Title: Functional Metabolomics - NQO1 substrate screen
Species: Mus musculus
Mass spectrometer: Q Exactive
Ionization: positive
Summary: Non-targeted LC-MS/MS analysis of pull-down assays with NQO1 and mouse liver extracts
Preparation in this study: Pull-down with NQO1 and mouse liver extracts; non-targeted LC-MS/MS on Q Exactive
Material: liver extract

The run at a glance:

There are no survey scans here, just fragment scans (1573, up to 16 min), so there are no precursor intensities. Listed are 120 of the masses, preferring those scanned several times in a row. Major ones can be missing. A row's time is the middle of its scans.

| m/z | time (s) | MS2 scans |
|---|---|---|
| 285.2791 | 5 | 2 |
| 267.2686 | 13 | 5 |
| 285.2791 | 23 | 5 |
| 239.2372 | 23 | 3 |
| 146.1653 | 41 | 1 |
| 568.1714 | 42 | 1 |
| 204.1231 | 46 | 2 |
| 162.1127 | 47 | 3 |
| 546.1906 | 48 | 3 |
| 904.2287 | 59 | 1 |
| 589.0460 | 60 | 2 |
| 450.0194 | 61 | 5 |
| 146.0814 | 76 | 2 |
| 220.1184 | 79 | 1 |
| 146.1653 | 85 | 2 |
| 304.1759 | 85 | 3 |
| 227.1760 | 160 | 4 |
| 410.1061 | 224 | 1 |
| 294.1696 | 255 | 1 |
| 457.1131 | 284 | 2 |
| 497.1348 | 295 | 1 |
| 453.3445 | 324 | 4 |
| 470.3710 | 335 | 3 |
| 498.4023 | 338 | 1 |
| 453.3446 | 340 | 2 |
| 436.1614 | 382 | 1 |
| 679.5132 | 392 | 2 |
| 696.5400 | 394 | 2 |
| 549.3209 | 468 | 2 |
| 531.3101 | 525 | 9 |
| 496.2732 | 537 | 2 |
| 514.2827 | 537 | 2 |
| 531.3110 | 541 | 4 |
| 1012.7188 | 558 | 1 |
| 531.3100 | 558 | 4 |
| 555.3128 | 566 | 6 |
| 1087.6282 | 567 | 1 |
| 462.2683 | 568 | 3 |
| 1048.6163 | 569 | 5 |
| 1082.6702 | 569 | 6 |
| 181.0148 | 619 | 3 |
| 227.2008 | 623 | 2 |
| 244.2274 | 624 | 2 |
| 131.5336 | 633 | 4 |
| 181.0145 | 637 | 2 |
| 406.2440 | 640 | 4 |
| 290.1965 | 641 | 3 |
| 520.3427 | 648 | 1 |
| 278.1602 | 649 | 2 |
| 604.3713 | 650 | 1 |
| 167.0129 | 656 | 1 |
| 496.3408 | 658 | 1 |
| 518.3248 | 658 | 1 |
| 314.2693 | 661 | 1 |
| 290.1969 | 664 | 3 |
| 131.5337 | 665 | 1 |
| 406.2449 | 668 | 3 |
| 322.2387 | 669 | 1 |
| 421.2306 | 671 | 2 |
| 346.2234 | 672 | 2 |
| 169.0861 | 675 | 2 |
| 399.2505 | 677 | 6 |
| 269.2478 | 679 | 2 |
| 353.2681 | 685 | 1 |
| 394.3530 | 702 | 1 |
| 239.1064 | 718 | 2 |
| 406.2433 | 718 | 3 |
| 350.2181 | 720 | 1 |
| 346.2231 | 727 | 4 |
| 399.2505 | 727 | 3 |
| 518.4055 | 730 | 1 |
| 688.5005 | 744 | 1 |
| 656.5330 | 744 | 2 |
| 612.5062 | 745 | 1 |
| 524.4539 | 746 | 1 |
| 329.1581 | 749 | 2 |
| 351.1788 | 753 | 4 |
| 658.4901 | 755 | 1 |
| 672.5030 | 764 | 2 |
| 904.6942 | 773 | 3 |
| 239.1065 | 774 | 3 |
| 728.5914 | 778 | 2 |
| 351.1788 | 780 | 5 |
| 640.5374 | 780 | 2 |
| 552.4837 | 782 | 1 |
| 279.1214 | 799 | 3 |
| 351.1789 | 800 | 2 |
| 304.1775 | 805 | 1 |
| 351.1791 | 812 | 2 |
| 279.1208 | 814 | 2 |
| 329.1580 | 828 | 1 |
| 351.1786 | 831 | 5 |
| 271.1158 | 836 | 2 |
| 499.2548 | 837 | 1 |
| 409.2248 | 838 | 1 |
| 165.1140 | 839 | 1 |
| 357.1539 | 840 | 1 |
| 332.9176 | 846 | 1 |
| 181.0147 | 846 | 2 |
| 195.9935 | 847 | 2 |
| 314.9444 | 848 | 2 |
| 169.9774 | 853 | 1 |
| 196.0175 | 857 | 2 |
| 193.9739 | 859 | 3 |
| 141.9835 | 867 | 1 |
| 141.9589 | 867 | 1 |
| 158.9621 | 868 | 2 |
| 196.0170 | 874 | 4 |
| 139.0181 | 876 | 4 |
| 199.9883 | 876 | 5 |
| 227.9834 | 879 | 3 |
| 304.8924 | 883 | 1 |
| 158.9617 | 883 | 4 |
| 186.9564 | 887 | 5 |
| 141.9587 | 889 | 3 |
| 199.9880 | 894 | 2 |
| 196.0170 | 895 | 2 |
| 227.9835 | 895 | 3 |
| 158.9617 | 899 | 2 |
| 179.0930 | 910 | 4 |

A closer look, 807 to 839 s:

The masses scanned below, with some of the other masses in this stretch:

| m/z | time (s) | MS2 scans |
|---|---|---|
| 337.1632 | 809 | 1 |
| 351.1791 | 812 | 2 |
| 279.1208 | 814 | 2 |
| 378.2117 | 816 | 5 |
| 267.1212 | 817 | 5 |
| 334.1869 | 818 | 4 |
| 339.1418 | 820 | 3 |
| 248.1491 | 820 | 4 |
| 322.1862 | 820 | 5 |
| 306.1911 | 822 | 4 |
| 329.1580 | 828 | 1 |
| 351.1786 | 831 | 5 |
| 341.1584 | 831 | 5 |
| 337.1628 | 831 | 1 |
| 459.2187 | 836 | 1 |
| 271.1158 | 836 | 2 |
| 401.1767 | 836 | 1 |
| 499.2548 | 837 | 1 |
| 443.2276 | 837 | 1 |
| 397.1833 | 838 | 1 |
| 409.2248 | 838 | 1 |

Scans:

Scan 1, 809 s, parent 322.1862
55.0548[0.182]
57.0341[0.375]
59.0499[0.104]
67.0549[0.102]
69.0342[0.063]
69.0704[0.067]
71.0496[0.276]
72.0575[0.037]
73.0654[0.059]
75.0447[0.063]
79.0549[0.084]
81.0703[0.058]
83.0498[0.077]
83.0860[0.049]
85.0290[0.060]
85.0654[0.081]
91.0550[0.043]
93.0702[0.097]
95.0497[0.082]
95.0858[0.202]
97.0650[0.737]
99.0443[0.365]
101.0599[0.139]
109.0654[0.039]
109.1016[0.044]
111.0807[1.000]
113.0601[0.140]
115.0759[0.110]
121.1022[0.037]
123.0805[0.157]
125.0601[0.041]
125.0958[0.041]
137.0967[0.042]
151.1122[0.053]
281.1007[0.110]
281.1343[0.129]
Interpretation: C14H28NO7+; most likely C14H24O7 as [M+NH4]+. No structure assigned. Confidence 0.84.
Peak formulas, by exact mass: 55.0548: C4H7+ | 57.0341: C3H5O+ | 59.0499: C3H7O+ | 67.0549: C5H7+ | 69.0342: C4H5O+ | 69.0704: C5H9+ | 71.0496: C4H7O+ | 73.0654: C4H9O+ | 75.0447: C3H7O2+ | 79.0549: C6H7+ | 81.0703: C6H9+ | 83.0498: C5H7O+ | 83.0860: C6H11+ | 85.0290: C4H5O2+ | 85.0654: C5H9O+ | 91.0550: C7H7+ | 93.0702: C7H9+ | 95.0497: C6H7O+ | 95.0858: C7H11+ | 97.0650: C6H9O+ | 99.0443: C5H7O2+ | 101.0599: C5H9O2+ | 109.1016: C8H13+ | 111.0807: C7H11O+ | 113.0601: C6H9O2+ | 115.0759: C6H11O2+ | 125.0601: C7H9O2+ | 125.0958: C8H13O+ | 151.1122: C10H15O+

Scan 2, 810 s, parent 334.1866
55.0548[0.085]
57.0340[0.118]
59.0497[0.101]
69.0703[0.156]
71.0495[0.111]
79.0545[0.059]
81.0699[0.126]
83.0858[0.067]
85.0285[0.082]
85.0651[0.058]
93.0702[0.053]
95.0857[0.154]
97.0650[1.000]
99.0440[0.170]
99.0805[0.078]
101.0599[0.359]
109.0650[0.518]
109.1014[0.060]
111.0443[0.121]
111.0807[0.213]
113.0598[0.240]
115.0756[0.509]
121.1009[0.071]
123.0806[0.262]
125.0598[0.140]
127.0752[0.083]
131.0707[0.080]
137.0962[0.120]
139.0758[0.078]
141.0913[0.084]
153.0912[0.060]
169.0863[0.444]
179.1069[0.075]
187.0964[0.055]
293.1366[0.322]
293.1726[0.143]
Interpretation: C15H28NO7+; most likely C15H24O7 as [M+NH4]+. No structure assigned. Confidence 0.91.
Peak formulas, by exact mass: 55.0548: C4H7+ | 57.0340: C3H5O+ | 59.0497: C3H7O+ | 69.0703: C5H9+ | 71.0495: C4H7O+ | 79.0545: C6H7+ | 81.0699: C6H9+ | 83.0858: C6H11+ | 85.0285: C4H5O2+ | 85.0651: C5H9O+ | 93.0702: C7H9+ | 95.0857: C7H11+ | 97.0650: C6H9O+ | 99.0440: C5H7O2+ | 99.0805: C6H11O+ | 101.0599: C5H9O2+ | 109.0650: C7H9O+ | 109.1014: C8H13+ | 111.0443: C6H7O2+ | 111.0807: C7H11O+ | 113.0598: C6H9O2+ | 115.0756: C6H11O2+ | 125.0598: C7H9O2+ | 127.0752: C7H11O2+ | 131.0707: C6H11O3+ | 139.0758: C8H11O2+ | 141.0913: C8H13O2+ | 153.0912: C9H13O2+ | 169.0863: C9H13O3+ | 179.1069: C11H15O2+ | 187.0964: C9H15O4+

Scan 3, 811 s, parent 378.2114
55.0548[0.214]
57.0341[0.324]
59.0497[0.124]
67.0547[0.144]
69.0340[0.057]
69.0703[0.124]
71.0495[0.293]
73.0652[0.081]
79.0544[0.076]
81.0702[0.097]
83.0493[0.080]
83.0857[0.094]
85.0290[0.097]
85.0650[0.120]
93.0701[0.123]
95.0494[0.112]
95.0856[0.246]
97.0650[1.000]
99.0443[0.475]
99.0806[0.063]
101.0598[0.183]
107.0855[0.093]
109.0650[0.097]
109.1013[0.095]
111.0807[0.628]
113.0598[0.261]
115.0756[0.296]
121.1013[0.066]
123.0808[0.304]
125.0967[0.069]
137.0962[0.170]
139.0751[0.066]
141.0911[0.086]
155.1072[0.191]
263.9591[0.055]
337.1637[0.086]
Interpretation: Composition C17H32NO8+; not identified further. Confidence 0.91.
Possible structures for C17H28O8 [M+NH4]+ (probability): C(OCC(COCC1CO1)(COCC1CO1)COCC1CO1)C1CO1, p=0.23 | none of these, p=0.77
Peak formulas, by exact mass: 55.0548: C4H7+ | 57.0341: C3H5O+ | 59.0497: C3H7O+ | 67.0547: C5H7+ | 69.0340: C4H5O+ | 69.0703: C5H9+ | 71.0495: C4H7O+ | 73.0652: C4H9O+ | 79.0544: C6H7+ | 81.0702: C6H9+ | 83.0493: C5H7O+ | 83.0857: C6H11+ | 85.0290: C4H5O2+ | 85.0650: C5H9O+ | 93.0701: C7H9+ | 95.0494: C6H7O+ | 95.0856: C7H11+ | 97.0650: C6H9O+ | 99.0443: C5H7O2+ | 99.0806: C6H11O+ | 101.0598: C5H9O2+ | 107.0855: C8H11+ | 109.0650: C7H9O+ | 109.1013: C8H13+ | 111.0807: C7H11O+ | 113.0598: C6H9O2+ | 115.0756: C6H11O2+ | 125.0967: C8H13O+ | 139.0751: C8H11O2+ | 141.0911: C8H13O2+ | 155.1072: C9H15O2+

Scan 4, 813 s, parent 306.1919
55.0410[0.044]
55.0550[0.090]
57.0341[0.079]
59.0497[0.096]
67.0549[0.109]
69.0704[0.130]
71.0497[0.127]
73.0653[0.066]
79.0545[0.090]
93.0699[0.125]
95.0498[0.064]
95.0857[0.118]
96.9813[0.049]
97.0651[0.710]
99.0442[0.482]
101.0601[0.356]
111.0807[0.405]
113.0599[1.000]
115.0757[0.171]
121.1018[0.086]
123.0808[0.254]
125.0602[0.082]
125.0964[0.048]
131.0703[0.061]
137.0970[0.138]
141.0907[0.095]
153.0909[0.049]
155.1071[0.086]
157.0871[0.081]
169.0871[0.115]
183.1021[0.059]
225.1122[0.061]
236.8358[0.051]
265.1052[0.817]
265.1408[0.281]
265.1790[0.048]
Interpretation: Best ion formula, uncertain: C14H28NO6+. Confidence 0.69.
Peak formulas, by exact mass: 55.0550: C4H7+ | 57.0341: C3H5O+ | 59.0497: C3H7O+ | 67.0549: C5H7+ | 69.0704: C5H9+ | 71.0497: C4H7O+ | 73.0653: C4H9O+ | 79.0545: C6H7+ | 93.0699: C7H9+ | 95.0498: C6H7O+ | 95.0857: C7H11+ | 97.0651: C6H9O+ | 99.0442: C5H7O2+ | 101.0601: C5H9O2+ | 111.0807: C7H11O+ | 113.0599: C6H9O2+ | 115.0757: C6H11O2+ | 125.0602: C7H9O2+ | 125.0964: C8H13O+ | 131.0703: C6H11O3+ | 141.0907: C8H13O2+ | 153.0909: C9H13O2+ | 155.1071: C9H15O2+ | 157.0871: C8H13O3+ | 225.1122: C12H17O4+

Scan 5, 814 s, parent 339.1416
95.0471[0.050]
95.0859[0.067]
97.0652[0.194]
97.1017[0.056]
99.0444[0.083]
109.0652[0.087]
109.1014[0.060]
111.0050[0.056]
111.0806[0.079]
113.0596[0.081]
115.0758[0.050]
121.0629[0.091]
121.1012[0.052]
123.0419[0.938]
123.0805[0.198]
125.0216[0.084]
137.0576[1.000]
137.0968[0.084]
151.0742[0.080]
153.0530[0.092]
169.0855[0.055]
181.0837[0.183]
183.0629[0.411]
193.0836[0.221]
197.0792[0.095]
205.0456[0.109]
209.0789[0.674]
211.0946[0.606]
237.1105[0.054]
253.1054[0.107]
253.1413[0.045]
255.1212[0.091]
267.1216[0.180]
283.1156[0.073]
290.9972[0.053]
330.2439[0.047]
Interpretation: Best ion formula, uncertain: C15H24NaO7+. Confidence 0.54.
Peak formulas, by exact mass: 95.0471: C4H8NaO+ | 95.0859: C7H11+ | 97.0652: C6H9O+ | 97.1017: C7H13+ | 99.0444: C5H7O2+ | 109.0652: C7H9O+ | 109.1014: C8H13+ | 111.0050: C3H4NaO3+ | 111.0806: C7H11O+ | 113.0596: C6H9O2+ | 115.0758: C6H11O2+ | 121.0629: C6H10NaO+ | 123.0419: C5H8NaO2+ | 125.0216: C4H6NaO3+ | 137.0576: C6H10NaO2+ | 151.0742: C7H12NaO2+ | 153.0530: C6H10NaO3+ | 169.0855: C9H13O3+ | 181.0837: C8H14NaO3+ | 183.0629: C7H12NaO4+ | 193.0836: C9H14NaO3+ | 197.0792: C8H14NaO4+ | 209.0789: C9H14NaO4+ | 211.0946: C9H16NaO4+ | 237.1105: C11H18NaO4+ | 253.1054: C11H18NaO5+ | 253.1413: C12H22NaO4+ | 255.1212: C11H20NaO5+ | 267.1216: C12H20NaO5+ | 283.1156: C12H20NaO6+

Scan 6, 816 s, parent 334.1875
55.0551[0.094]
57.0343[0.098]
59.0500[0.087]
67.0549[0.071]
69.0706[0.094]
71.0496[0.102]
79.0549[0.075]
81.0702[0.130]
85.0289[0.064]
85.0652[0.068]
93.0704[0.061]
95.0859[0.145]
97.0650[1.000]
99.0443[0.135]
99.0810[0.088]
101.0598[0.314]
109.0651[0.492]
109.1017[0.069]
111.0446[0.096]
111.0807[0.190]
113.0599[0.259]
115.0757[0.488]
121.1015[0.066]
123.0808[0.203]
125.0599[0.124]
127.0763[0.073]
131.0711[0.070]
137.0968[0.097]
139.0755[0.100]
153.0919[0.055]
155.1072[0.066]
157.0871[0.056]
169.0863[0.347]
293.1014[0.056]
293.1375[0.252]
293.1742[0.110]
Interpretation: C15H28NO7+; most likely C15H24O7 as [M+NH4]+. No structure assigned. Confidence 0.91.
Peak formulas, by exact mass: 55.0551: C4H7+ | 57.0343: C3H5O+ | 59.0500: C3H7O+ | 67.0549: C5H7+ | 69.0706: C5H9+ | 71.0496: C4H7O+ | 79.0549: C6H7+ | 81.0702: C6H9+ | 85.0289: C4H5O2+ | 85.0652: C5H9O+ | 93.0704: C7H9+ | 95.0859: C7H11+ | 97.0650: C6H9O+ | 99.0443: C5H7O2+ | 99.0810: C6H11O+ | 101.0598: C5H9O2+ | 109.0651: C7H9O+ | 109.1017: C8H13+ | 111.0446: C6H7O2+ | 111.0807: C7H11O+ | 113.0599: C6H9O2+ | 115.0757: C6H11O2+ | 125.0599: C7H9O2+ | 127.0763: C7H11O2+ | 131.0711: C6H11O3+ | 139.0755: C8H11O2+ | 153.0919: C9H13O2+ | 155.1072: C9H15O2+ | 157.0871: C8H13O3+ | 169.0863: C9H13O3+

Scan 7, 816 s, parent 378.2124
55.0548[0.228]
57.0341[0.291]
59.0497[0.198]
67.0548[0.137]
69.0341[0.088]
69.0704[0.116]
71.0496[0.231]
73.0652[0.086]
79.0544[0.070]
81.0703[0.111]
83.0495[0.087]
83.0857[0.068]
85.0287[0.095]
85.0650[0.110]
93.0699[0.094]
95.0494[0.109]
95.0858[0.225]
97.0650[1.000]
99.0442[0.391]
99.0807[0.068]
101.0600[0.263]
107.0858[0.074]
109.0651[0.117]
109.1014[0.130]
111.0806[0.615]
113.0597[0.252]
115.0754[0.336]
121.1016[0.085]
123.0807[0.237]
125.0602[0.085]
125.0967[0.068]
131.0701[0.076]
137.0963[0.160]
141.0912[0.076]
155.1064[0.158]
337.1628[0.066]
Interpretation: Composition C17H32NO8+; not identified further. Confidence 0.95.
Possible structures for C17H28O8 [M+NH4]+ (probability): C(OCC(COCC1CO1)(COCC1CO1)COCC1CO1)C1CO1, p=0.13 | none of these, p=0.87
Peak formulas, by exact mass: 55.0548: C4H7+ | 57.0341: C3H5O+ | 59.0497: C3H7O+ | 67.0548: C5H7+ | 69.0341: C4H5O+ | 69.0704: C5H9+ | 71.0496: C4H7O+ | 73.0652: C4H9O+ | 79.0544: C6H7+ | 81.0703: C6H9+ | 83.0495: C5H7O+ | 83.0857: C6H11+ | 85.0287: C4H5O2+ | 85.0650: C5H9O+ | 93.0699: C7H9+ | 95.0494: C6H7O+ | 95.0858: C7H11+ | 97.0650: C6H9O+ | 99.0442: C5H7O2+ | 99.0807: C6H11O+ | 101.0600: C5H9O2+ | 107.0858: C8H11+ | 109.0651: C7H9O+ | 109.1014: C8H13+ | 111.0806: C7H11O+ | 113.0597: C6H9O2+ | 115.0754: C6H11O2+ | 125.0602: C7H9O2+ | 125.0967: C8H13O+ | 131.0701: C6H11O3+ | 141.0912: C8H13O2+ | 155.1064: C9H15O2+

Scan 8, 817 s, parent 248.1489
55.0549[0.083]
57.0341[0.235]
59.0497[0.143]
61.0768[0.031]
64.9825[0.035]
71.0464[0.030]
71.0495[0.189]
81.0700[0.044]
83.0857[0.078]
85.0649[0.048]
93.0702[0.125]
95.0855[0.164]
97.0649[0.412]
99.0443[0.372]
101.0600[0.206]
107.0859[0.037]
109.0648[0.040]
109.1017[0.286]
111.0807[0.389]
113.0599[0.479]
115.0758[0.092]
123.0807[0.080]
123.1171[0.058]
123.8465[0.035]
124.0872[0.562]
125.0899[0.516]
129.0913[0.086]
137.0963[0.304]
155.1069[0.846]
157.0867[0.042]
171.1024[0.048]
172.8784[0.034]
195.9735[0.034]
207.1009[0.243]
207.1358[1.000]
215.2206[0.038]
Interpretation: C11H22NO5+; most likely C11H18O5 as [M+NH4]+. No structure assigned. Confidence 0.90.
Peak formulas, by exact mass: 55.0549: C4H7+ | 57.0341: C3H5O+ | 59.0497: C3H7O+ | 71.0495: C4H7O+ | 81.0700: C6H9+ | 83.0857: C6H11+ | 85.0649: C5H9O+ | 93.0702: C7H9+ | 95.0855: C7H11+ | 97.0649: C6H9O+ | 99.0443: C5H7O2+ | 101.0600: C5H9O2+ | 109.0648: C7H9O+ | 109.1017: C8H13+ | 111.0807: C7H11O+ | 113.0599: C6H9O2+ | 115.0758: C6H11O2+ | 123.1171: C9H15+ | 129.0913: C7H13O2+ | 155.1069: C9H15O2+ | 157.0867: C8H13O3+ | 171.1024: C9H15O3+

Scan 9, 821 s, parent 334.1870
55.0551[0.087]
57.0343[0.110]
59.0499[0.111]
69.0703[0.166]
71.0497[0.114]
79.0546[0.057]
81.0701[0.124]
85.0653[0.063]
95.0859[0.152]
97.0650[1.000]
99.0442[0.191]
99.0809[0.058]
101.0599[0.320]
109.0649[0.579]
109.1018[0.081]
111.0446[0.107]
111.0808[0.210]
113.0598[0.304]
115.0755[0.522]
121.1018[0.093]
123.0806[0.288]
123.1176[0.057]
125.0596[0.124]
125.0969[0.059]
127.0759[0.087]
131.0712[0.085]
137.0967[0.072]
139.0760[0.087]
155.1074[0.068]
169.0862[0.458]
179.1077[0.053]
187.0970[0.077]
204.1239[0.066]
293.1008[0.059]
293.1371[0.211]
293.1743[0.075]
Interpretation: C15H28NO7+; most likely C15H24O7 as [M+NH4]+. No structure assigned. Confidence 0.90.
Peak formulas, by exact mass: 55.0551: C4H7+ | 57.0343: C3H5O+ | 59.0499: C3H7O+ | 69.0703: C5H9+ | 71.0497: C4H7O+ | 79.0546: C6H7+ | 81.0701: C6H9+ | 85.0653: C5H9O+ | 95.0859: C7H11+ | 97.0650: C6H9O+ | 99.0442: C5H7O2+ | 99.0809: C6H11O+ | 101.0599: C5H9O2+ | 109.0649: C7H9O+ | 109.1018: C8H13+ | 111.0446: C6H7O2+ | 111.0808: C7H11O+ | 113.0598: C6H9O2+ | 115.0755: C6H11O2+ | 123.1176: C9H15+ | 125.0596: C7H9O2+ | 125.0969: C8H13O+ | 127.0759: C7H11O2+ | 131.0712: C6H11O3+ | 139.0760: C8H11O2+ | 155.1074: C9H15O2+ | 169.0862: C9H13O3+ | 179.1077: C11H15O2+ | 187.0970: C9H15O4+ | 204.1239: C9H18NO4+

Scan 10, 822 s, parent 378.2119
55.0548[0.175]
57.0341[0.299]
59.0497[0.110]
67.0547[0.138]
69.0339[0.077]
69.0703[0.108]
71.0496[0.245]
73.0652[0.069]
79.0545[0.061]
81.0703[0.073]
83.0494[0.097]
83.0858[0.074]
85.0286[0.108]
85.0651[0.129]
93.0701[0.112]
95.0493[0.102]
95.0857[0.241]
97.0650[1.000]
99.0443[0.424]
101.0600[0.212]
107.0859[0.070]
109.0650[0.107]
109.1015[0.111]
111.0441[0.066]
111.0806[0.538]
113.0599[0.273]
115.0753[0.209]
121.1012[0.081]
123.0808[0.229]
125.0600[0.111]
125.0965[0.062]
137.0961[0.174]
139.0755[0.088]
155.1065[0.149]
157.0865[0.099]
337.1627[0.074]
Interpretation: Composition C17H32NO8+; not identified further. Confidence 0.91.
Possible structures for C17H28O8 [M+NH4]+ (probability): C(OCC(COCC1CO1)(COCC1CO1)COCC1CO1)C1CO1, p=0.23 | none of these, p=0.77
Peak formulas, by exact mass: 55.0548: C4H7+ | 57.0341: C3H5O+ | 59.0497: C3H7O+ | 67.0547: C5H7+ | 69.0339: C4H5O+ | 69.0703: C5H9+ | 71.0496: C4H7O+ | 73.0652: C4H9O+ | 79.0545: C6H7+ | 81.0703: C6H9+ | 83.0494: C5H7O+ | 83.0858: C6H11+ | 85.0286: C4H5O2+ | 85.0651: C5H9O+ | 93.0701: C7H9+ | 95.0493: C6H7O+ | 95.0857: C7H11+ | 97.0650: C6H9O+ | 99.0443: C5H7O2+ | 101.0600: C5H9O2+ | 107.0859: C8H11+ | 109.0650: C7H9O+ | 109.1015: C8H13+ | 111.0441: C6H7O2+ | 111.0806: C7H11O+ | 113.0599: C6H9O2+ | 115.0753: C6H11O2+ | 125.0600: C7H9O2+ | 125.0965: C8H13O+ | 139.0755: C8H11O2+ | 155.1065: C9H15O2+ | 157.0865: C8H13O3+

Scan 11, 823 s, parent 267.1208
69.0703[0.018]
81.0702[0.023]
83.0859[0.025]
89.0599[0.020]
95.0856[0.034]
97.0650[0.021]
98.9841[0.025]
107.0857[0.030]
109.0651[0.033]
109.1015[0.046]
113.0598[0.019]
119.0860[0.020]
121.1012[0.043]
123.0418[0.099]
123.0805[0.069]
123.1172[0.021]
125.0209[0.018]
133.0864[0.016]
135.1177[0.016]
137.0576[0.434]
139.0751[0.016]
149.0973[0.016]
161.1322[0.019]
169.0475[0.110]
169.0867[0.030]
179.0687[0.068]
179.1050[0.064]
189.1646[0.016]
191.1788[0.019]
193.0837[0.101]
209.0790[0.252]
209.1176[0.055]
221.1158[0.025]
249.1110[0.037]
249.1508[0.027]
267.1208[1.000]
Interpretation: Best ion formula, uncertain: C12H20NaO5+. Confidence 0.71.
Peak formulas, by exact mass: 69.0703: C5H9+ | 81.0702: C6H9+ | 83.0859: C6H11+ | 89.0599: C4H9O2+ | 95.0856: C7H11+ | 97.0650: C6H9O+ | 107.0857: C8H11+ | 109.0651: C7H9O+ | 109.1015: C8H13+ | 113.0598: C6H9O2+ | 119.0860: C9H11+ | 123.0418: C5H8NaO2+ | 123.1172: C9H15+ | 125.0209: C4H6NaO3+ | 137.0576: C6H10NaO2+ | 169.0475: C6H10NaO4+ | 169.0867: C9H13O3+ | 179.0687: C8H12NaO3+ | 179.1050: C9H16NaO2+ | 193.0837: C9H14NaO3+ | 209.0790: C9H14NaO4+ | 209.1176: C12H17O3+ | 221.1158: C11H18NaO3+ | 249.1110: C12H18NaO4+ | 267.1208: C12H20NaO5+ (precursor)

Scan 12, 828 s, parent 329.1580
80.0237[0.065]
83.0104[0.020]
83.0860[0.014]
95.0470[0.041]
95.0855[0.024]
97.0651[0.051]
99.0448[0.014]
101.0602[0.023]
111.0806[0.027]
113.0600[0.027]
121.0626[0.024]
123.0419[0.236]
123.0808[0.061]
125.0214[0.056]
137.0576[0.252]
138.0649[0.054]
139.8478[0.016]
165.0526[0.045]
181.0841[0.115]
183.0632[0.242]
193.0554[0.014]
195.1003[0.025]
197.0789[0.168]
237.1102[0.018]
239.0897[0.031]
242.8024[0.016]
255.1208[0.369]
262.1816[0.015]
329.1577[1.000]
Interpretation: C14H26NaO7+; most likely C14H26O7 as [M+Na]+. No structure assigned. Confidence 0.82.
Peak formulas, by exact mass: 83.0104: C2H4NaO2+ | 95.0470: C4H8NaO+ | 95.0855: C7H11+ | 97.0651: C6H9O+ | 101.0602: C5H9O2+ | 111.0806: C7H11O+ | 113.0600: C6H9O2+ | 121.0626: C6H10NaO+ | 123.0419: C5H8NaO2+ | 125.0214: C4H6NaO3+ | 137.0576: C6H10NaO2+ | 165.0526: C7H10NaO3+ | 181.0841: C8H14NaO3+ | 183.0632: C7H12NaO4+ | 195.1003: C9H16NaO3+ | 197.0789: C8H14NaO4+ | 237.1102: C11H18NaO4+ | 239.0897: C10H16NaO5+ | 255.1208: C11H20NaO5+ | 329.1577: C14H26NaO7+ (precursor)

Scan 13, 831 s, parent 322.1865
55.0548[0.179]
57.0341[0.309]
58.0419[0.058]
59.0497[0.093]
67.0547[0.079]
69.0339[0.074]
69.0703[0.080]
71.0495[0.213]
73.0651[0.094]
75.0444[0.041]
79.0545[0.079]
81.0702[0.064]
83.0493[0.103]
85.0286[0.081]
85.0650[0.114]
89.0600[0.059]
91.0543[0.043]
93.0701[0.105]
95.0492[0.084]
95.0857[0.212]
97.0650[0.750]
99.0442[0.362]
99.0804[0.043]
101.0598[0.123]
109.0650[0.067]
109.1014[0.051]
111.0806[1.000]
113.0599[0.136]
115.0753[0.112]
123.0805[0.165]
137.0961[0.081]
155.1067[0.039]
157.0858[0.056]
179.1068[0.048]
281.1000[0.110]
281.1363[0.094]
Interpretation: C14H28NO7+; most likely C14H24O7 as [M+NH4]+. No structure assigned. Confidence 0.74.
Peak formulas, by exact mass: 55.0548: C4H7+ | 57.0341: C3H5O+ | 59.0497: C3H7O+ | 67.0547: C5H7+ | 69.0339: C4H5O+ | 69.0703: C5H9+ | 71.0495: C4H7O+ | 73.0651: C4H9O+ | 75.0444: C3H7O2+ | 79.0545: C6H7+ | 81.0702: C6H9+ | 83.0493: C5H7O+ | 85.0286: C4H5O2+ | 85.0650: C5H9O+ | 89.0600: C4H9O2+ | 91.0543: C7H7+ | 93.0701: C7H9+ | 95.0492: C6H7O+ | 95.0857: C7H11+ | 97.0650: C6H9O+ | 99.0442: C5H7O2+ | 99.0804: C6H11O+ | 101.0598: C5H9O2+ | 109.0650: C7H9O+ | 109.1014: C8H13+ | 111.0806: C7H11O+ | 113.0599: C6H9O2+ | 115.0753: C6H11O2+ | 157.0858: C8H13O3+ | 179.1068: C11H15O2+

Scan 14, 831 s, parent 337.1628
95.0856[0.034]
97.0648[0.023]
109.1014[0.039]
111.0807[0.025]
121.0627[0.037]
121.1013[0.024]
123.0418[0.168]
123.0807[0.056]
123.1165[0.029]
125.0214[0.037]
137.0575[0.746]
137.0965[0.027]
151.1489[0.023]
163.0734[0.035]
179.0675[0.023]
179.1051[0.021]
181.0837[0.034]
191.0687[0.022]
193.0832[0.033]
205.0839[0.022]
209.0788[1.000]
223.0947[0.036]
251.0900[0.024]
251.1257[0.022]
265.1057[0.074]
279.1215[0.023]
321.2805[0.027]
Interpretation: C16H26NaO6+; most likely C16H26O6 as [M+Na]+. No structure assigned. Confidence 0.89.
Peak formulas, by exact mass: 123.0418: C5H8NaO2+ | 137.0575: C6H10NaO2+ | 209.0788: C9H14NaO4+ | 265.1057: C12H18NaO5+

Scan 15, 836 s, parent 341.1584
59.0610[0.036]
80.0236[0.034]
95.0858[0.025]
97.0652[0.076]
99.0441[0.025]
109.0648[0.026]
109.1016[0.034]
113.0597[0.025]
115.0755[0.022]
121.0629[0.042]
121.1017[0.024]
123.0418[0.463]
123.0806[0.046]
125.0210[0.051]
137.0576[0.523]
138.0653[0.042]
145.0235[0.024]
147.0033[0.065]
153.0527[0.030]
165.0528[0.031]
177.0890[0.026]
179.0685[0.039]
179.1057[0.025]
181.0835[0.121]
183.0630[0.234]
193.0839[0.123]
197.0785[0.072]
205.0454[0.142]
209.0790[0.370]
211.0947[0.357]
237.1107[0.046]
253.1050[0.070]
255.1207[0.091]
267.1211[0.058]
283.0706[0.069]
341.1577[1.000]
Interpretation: C15H26NaO7+; most likely C15H26O7 as [M+Na]+. No structure assigned. Confidence 0.74.
Peak formulas, by exact mass: 95.0858: C7H11+ | 97.0652: C6H9O+ | 99.0441: C5H7O2+ | 109.0648: C7H9O+ | 109.1016: C8H13+ | 113.0597: C6H9O2+ | 115.0755: C6H11O2+ | 121.0629: C6H10NaO+ | 123.0418: C5H8NaO2+ | 125.0210: C4H6NaO3+ | 137.0576: C6H10NaO2+ | 153.0527: C6H10NaO3+ | 165.0528: C7H10NaO3+ | 177.0890: C9H14NaO2+ | 179.0685: C8H12NaO3+ | 181.0835: C8H14NaO3+ | 183.0630: C7H12NaO4+ | 193.0839: C9H14NaO3+ | 197.0785: C8H14NaO4+ | 209.0790: C9H14NaO4+ | 211.0947: C9H16NaO4+ | 237.1107: C11H18NaO4+ | 253.1050: C11H18NaO5+ | 255.1207: C11H20NaO5+ | 267.1211: C12H20NaO5+ | 341.1577: C15H26NaO7+ (precursor)

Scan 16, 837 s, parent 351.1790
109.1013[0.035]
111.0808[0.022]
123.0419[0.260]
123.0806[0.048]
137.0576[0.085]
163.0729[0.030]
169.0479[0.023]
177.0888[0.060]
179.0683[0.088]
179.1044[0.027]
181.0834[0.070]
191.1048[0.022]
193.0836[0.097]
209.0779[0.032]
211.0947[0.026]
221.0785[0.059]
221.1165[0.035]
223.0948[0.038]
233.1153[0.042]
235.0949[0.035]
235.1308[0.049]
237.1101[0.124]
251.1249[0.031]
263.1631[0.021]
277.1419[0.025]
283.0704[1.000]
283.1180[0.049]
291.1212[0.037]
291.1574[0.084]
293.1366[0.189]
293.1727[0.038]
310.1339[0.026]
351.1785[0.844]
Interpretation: Best ion formula, uncertain: C17H28NaO6+.

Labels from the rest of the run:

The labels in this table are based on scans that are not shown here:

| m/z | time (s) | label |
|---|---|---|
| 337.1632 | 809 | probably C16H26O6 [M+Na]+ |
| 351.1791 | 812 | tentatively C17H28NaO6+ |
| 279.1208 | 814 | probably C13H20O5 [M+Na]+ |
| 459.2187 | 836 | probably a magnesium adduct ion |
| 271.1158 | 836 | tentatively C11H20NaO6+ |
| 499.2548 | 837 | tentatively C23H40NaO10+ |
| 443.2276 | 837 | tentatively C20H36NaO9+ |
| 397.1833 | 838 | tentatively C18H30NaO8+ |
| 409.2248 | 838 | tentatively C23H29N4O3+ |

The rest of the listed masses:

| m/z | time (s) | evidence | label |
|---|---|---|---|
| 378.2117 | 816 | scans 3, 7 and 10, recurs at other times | C17H32NO8+ (perhaps background, or a peak's tail) |
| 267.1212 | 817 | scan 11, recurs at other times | tentatively C12H20NaO5+ (perhaps background, or a peak's tail) |
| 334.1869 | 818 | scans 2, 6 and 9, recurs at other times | probably C15H24O7 [M+NH4]+ (perhaps background, or a peak's tail) |
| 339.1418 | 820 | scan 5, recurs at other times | tentatively C15H24NaO7+ (perhaps background, or a peak's tail) |
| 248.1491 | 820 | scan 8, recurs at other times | probably C11H18O5 [M+NH4]+ (perhaps background, or a peak's tail) |
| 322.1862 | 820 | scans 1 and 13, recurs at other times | probably C14H24O7 [M+NH4]+ (perhaps background, or a peak's tail) |
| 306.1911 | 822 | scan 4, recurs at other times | tentatively C14H28NO6+ (perhaps background, or a peak's tail) |
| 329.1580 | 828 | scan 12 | probably C14H26O7 [M+Na]+ |
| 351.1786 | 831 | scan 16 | tentatively C17H28NaO6+ |
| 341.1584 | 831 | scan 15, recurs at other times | probably C15H26O7 [M+Na]+ (perhaps background, or a peak's tail) |
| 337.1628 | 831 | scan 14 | probably C16H26O6 [M+Na]+ |
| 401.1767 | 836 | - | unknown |